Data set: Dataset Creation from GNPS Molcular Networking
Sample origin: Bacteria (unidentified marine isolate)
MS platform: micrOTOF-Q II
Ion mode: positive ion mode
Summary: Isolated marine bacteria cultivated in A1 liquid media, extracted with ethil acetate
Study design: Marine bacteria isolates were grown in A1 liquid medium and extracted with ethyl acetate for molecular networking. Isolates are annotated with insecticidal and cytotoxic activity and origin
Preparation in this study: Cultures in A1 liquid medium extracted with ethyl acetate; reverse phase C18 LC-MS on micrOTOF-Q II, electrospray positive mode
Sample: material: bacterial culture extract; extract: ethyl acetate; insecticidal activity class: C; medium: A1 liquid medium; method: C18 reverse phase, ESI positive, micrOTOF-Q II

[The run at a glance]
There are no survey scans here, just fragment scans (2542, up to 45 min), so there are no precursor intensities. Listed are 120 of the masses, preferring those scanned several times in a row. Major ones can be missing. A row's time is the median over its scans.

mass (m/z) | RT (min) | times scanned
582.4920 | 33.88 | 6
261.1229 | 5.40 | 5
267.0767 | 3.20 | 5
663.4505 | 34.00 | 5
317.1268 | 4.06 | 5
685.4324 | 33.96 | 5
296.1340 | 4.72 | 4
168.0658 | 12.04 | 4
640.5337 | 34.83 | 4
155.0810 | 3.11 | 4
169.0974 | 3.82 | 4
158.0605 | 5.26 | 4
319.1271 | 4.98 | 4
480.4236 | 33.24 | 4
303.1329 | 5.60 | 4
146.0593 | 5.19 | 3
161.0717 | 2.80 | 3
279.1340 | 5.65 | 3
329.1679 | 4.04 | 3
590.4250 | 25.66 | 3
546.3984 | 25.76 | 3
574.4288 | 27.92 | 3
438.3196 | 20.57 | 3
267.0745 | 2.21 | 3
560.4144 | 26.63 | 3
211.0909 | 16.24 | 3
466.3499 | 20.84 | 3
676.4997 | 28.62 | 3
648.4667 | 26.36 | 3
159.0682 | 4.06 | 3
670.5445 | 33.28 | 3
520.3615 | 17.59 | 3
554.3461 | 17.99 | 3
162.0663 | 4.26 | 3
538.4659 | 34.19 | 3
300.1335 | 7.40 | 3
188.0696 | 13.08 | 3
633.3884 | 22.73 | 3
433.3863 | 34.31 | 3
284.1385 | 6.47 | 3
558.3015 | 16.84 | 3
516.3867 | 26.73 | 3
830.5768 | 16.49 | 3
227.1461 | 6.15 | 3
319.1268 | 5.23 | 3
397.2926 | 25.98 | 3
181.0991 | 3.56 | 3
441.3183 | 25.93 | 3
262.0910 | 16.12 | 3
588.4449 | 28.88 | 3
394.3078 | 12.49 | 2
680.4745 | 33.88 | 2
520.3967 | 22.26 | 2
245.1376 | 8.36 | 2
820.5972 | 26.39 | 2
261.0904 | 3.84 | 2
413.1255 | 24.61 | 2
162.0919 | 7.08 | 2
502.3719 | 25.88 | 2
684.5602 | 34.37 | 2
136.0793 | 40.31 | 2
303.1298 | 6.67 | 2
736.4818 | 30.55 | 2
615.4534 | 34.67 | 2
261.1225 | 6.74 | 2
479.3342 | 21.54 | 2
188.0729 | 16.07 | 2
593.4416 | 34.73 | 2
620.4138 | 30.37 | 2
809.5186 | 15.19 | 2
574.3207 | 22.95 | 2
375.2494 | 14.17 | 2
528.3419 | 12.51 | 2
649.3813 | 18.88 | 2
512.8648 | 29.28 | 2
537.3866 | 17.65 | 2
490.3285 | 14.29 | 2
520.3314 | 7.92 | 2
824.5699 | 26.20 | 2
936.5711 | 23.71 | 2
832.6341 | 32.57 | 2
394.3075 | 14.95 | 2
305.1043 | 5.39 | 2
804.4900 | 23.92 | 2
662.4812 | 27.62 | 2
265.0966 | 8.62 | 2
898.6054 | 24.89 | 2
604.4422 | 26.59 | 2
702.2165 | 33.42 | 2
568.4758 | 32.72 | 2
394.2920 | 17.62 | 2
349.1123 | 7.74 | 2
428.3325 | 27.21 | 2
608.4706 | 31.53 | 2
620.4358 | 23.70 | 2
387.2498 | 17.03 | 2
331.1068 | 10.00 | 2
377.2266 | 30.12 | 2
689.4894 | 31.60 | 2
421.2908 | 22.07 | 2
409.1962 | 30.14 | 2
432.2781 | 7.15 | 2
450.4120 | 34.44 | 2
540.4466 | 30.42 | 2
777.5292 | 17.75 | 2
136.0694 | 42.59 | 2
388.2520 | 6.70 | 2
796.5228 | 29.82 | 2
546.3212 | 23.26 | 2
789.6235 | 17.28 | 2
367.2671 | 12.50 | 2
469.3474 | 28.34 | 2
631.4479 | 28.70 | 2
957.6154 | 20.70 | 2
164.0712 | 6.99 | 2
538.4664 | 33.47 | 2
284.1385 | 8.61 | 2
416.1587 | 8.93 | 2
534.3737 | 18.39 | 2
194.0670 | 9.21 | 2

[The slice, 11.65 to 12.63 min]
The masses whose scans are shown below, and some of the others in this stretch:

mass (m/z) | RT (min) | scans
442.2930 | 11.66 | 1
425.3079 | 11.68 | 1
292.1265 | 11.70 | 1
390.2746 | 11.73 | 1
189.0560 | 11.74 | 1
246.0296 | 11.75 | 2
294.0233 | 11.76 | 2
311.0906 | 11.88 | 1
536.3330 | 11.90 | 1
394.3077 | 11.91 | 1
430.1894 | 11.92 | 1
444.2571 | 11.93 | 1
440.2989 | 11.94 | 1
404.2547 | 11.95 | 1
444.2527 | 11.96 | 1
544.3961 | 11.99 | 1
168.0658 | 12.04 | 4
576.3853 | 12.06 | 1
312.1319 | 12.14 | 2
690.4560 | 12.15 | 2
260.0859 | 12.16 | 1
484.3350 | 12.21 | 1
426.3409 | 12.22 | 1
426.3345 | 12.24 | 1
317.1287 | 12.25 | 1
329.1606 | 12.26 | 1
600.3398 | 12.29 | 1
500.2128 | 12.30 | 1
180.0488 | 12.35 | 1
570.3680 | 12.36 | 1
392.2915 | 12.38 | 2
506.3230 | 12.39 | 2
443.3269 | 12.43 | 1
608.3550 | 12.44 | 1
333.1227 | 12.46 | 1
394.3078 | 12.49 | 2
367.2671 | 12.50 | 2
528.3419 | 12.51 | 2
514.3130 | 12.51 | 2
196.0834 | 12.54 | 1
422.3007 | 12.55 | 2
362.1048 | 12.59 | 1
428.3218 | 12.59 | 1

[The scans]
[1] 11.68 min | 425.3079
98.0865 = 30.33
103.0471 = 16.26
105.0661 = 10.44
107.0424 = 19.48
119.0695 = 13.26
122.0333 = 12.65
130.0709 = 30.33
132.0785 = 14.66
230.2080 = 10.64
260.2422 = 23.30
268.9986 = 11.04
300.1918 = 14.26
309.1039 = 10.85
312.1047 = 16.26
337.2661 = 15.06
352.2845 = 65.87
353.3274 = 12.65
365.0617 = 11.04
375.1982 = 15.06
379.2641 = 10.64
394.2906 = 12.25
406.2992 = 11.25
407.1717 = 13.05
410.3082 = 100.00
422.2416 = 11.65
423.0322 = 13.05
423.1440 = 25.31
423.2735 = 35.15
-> Losses from the precursor: C2H6O to 379.2641. Small ions: 119.0695 C5H11O3+.

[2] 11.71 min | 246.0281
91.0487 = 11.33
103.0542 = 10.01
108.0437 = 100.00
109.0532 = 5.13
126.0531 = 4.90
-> Formula candidates: C8H9ClN3O4+ 0.14.

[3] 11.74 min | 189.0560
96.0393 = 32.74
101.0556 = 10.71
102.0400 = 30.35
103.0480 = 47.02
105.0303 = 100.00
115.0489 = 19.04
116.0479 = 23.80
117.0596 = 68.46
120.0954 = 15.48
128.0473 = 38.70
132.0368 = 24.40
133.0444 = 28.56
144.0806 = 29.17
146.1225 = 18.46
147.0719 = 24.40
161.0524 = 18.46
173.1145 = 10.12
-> Ion formula C11H9O3+; adduct and structure open. A better scan would help confirm this. Some main peaks are unassigned, so the spectrum may be mixed.

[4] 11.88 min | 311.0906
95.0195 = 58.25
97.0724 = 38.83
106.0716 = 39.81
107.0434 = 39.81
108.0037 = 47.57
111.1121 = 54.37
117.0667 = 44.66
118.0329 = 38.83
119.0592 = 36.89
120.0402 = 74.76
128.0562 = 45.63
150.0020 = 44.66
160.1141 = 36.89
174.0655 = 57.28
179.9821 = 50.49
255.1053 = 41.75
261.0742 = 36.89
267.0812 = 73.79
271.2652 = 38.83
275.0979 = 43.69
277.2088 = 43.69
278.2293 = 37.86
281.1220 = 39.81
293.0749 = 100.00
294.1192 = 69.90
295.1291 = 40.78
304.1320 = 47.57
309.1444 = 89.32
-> Unassigned.

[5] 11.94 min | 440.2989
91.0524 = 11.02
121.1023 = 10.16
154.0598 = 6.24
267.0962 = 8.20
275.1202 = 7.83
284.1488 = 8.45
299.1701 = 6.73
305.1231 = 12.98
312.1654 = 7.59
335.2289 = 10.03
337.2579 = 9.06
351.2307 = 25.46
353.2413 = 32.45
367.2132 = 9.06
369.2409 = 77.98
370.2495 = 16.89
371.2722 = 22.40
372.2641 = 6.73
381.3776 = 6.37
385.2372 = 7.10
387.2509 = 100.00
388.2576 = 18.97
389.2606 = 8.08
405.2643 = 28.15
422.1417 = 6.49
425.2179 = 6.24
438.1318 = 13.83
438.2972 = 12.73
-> Best ion formula, uncertain: C24H42NO6+. This spectrum alone may not be enough to confirm it. Estimated probability 0.59.
Annotated peaks: m/z 405.2643 C24H37O5+ (H2O + NH3 lost) | m/z 387.2509 C24H35O4+ (2 H2O + NH3 lost) | m/z 369.2409 C24H33O3+ | m/z 367.2132 C20H31O6+ (C4H11N lost) | m/z 351.2307 C24H31O2+ | m/z 337.2579 C17H37O6+ | m/z 284.1488 C14H22NO5+ | m/z 121.1023 C9H13+ | m/z 91.0524 C7H7+

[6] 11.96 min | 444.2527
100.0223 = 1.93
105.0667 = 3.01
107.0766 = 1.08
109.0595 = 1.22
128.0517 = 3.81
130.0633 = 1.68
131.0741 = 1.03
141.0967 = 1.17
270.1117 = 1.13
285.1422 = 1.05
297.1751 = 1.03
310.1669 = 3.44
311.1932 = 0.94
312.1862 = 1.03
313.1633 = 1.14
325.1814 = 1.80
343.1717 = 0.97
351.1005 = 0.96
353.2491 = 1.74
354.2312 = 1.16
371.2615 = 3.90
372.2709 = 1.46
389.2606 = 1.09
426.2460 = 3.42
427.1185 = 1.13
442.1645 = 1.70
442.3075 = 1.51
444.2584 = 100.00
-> Formula candidates: C21H38N3O5S+ 0.21.

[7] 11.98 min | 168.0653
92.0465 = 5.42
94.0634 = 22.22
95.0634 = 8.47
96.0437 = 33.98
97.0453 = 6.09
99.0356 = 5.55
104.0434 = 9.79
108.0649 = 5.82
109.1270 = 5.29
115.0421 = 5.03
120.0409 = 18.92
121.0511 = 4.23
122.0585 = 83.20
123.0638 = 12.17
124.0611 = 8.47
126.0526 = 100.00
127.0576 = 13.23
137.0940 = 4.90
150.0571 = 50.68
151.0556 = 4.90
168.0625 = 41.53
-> Best ion formula, uncertain: C8H10NO3+. Estimated probability 0.53.
Annotated peaks: m/z 126.0526 C6H8NO2+ (C2H2O lost) | m/z 122.0585 C7H8NO+ (CH2O2 lost) | m/z 96.0437 C5H6NO+ (C3H4O2 lost) | m/z 94.0634 C6H8N+ (C2H2O3 lost)

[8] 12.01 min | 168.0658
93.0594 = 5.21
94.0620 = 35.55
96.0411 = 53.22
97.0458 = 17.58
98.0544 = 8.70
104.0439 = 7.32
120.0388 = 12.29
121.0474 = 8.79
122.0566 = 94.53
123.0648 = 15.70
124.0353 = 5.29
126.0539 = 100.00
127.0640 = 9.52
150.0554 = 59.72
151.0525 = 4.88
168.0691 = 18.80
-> Best ion formula, uncertain: C8H10NO3+.

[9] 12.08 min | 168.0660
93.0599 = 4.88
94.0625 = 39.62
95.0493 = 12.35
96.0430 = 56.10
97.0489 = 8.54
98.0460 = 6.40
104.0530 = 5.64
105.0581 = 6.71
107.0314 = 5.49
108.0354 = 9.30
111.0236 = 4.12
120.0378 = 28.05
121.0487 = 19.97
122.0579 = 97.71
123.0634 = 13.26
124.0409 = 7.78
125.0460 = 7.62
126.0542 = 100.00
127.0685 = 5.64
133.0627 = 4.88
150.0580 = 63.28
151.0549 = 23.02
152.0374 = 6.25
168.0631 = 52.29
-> Best ion formula, uncertain: C8H10NO3+. Estimated probability 0.53.
Annotated peaks: m/z 168.0631 C8H10NO3+ precursor | m/z 126.0542 C6H8NO2+ (C2H2O lost) | m/z 122.0579 C7H8NO+ (CH2O2 lost) | m/z 96.0430 C5H6NO+ (C3H4O2 lost) | m/z 95.0493 C6H7O+ (C2H3NO2 lost)

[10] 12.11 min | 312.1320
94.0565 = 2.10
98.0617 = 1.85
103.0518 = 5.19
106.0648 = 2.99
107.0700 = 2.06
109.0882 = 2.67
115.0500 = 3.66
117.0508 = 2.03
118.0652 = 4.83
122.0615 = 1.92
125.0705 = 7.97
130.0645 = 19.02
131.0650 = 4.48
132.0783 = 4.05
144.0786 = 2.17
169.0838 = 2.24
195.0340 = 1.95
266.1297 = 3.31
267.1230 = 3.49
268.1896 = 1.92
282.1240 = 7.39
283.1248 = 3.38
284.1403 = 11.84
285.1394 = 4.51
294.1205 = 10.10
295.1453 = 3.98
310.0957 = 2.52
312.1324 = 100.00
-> Formula candidates: C17H18N3O3+ 0.43. Losses from the precursor: H2O to 294.1205.

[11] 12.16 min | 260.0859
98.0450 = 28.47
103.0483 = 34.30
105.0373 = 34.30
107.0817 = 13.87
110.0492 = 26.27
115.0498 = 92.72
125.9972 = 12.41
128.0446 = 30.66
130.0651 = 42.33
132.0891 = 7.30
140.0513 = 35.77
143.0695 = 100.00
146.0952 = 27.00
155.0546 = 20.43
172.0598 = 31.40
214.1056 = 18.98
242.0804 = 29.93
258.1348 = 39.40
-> Losses from the precursor: C5H8O4 to 128.0446. Small ions: 103.0483 C3H7N2O2+.

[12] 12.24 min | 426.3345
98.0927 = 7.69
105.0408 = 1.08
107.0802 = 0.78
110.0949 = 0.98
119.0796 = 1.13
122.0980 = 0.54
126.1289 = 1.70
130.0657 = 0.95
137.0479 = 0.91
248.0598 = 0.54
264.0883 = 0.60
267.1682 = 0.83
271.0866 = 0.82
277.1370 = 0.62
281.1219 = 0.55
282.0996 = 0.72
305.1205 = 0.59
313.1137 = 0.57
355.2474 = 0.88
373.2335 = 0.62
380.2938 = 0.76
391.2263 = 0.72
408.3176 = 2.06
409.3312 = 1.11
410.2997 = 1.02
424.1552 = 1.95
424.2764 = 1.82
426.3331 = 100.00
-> Small ions: 126.1289 C8H16N+, 119.0796 C4H11N2O2+.

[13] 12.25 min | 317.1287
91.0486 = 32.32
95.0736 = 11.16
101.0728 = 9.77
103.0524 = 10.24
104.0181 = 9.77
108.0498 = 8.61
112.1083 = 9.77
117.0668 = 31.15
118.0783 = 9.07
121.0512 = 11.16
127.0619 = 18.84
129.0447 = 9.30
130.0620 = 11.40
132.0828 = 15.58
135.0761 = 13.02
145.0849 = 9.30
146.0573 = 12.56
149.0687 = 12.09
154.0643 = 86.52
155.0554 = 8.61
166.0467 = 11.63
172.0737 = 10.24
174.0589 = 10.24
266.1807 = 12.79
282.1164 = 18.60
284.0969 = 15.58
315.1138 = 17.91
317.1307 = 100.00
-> Best ion formula, uncertain: C20H17N2O2+. Another ion of the same compound would help confirm this. Estimated probability 0.52.
Annotated peaks: m/z 317.1307 C20H17N2O2+ precursor | m/z 172.0737 C11H10NO+ | m/z 154.0643 C11H8N+ | m/z 149.0687 C8H9N2O+ | m/z 129.0447 C8H5N2+ | m/z 117.0668 C4H9N2O2+ | m/z 103.0524 C8H7+ | m/z 91.0486 C2H7N2O2+

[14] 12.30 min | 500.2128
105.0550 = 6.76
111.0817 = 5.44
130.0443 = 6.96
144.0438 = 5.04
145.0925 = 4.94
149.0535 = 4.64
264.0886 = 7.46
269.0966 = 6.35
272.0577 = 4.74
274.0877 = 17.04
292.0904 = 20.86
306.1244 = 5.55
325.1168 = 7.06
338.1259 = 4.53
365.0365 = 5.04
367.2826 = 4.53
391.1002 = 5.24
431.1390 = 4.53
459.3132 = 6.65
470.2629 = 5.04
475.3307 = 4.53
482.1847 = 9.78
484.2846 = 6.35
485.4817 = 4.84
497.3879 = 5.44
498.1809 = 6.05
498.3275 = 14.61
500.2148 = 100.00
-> Small ions: 111.0817 C7H11O+.

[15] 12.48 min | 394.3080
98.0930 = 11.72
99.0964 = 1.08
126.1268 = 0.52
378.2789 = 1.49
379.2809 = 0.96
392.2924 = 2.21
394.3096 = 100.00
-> Likely formula C27H39NO ([M+H]+, ion C27H40NO+).

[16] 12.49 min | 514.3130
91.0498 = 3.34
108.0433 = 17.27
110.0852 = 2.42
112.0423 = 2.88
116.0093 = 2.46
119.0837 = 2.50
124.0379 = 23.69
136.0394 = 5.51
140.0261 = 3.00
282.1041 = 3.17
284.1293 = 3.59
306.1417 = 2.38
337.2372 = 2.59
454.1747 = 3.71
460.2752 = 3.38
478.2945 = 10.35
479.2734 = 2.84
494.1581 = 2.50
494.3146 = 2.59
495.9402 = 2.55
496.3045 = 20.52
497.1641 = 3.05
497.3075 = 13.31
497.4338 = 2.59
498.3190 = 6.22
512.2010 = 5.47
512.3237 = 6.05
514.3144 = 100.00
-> Formula candidates: C30H44NO6+ 0.72. Assuming C30H44NO6+: assigned ions: 496.3045 C30H42NO5+, 479.2734 C30H39O5+, 478.2945 C30H40NO4+, 337.2372 C20H33O4+, 284.1293 C17H18NO3+, 136.0394 C7H6NO2+, 124.0379 C6H6NO2+, 119.0837 C9H11+, 108.0433 C6H6NO+. Losses from the precursor: H2O + NH3 to 479.2734, 3 H2O to 460.2752.

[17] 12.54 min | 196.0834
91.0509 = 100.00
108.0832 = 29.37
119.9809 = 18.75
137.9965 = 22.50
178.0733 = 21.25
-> Losses from the precursor: H2O to 178.0733.

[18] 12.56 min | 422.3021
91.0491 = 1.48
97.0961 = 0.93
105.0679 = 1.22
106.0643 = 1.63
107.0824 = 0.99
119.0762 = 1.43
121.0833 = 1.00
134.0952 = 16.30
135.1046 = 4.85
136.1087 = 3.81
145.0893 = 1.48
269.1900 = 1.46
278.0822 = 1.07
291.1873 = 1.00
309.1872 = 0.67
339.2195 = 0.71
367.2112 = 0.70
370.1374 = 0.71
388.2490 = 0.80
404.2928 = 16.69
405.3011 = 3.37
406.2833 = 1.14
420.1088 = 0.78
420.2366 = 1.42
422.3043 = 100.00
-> Formula candidates: C23H40N3O4+ 0.60. The first would be C23H39N3O4 as [M+H]+. Assuming C23H40N3O4+: assigned ions: 404.2928 C23H38N3O3+, 291.1873 C20H23N2+, 136.1087 C4H14N3O2+, 134.0952 C9H12N+, 107.0824 C3H11N2O2+, 106.0643 C7H8N+, 105.0679 C8H9+, 91.0491 C2H7N2O2+.

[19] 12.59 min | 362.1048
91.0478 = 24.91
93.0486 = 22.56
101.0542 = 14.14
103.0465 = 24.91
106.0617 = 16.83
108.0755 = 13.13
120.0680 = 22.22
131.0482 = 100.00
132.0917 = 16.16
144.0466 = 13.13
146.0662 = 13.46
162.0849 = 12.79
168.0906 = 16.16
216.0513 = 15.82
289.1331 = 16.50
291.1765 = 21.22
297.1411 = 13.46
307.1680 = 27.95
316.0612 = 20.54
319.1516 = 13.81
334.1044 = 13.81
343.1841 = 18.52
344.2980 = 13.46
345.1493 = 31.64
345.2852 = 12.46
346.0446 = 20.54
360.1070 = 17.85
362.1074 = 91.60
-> Losses from the precursor: C2H6O to 316.0612.

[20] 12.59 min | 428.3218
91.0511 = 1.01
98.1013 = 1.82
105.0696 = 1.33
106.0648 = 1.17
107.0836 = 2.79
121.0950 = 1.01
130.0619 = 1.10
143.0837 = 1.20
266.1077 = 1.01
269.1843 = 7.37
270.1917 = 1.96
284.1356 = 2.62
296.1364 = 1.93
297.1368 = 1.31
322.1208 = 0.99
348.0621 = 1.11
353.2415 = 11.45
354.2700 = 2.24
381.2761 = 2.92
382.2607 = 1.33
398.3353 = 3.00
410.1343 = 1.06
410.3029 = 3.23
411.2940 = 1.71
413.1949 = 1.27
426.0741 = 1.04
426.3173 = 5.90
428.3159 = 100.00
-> Losses from the precursor: NH3 to 411.2940. Small ions: 121.0950 C4H13N2O2+.

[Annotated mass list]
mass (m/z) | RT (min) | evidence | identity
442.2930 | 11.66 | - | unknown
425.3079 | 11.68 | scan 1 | unknown
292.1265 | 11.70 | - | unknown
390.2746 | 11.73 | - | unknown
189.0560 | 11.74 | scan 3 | probably C11H9O3+ (the spectrum may be mixed)
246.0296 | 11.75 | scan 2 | unknown
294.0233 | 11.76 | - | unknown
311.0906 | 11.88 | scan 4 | unknown
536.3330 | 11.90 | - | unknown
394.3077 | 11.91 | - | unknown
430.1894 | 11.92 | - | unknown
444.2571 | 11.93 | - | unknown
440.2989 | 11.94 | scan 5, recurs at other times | tentatively C24H42NO6+ (perhaps background, or a peak's tail)
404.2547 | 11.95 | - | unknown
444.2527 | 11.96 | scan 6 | unknown
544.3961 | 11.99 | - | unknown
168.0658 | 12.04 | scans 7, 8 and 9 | tentatively C8H10NO3+
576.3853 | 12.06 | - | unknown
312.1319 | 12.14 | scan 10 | unknown
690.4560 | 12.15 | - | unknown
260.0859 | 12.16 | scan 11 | unknown
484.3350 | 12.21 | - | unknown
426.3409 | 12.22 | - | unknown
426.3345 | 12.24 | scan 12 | unknown
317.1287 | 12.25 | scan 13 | tentatively C20H17N2O2+
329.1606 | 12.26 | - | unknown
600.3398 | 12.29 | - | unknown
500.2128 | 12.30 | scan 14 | unknown
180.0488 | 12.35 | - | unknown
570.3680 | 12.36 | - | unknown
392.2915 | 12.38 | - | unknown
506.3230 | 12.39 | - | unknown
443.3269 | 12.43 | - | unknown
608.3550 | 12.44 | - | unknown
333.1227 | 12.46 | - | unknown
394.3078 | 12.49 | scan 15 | probably C27H39NO [M+H]+
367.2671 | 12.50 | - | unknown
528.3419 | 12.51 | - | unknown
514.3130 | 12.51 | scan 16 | unknown
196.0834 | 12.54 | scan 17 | unknown
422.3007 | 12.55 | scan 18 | unknown
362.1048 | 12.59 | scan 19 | unknown
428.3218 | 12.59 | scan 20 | unknown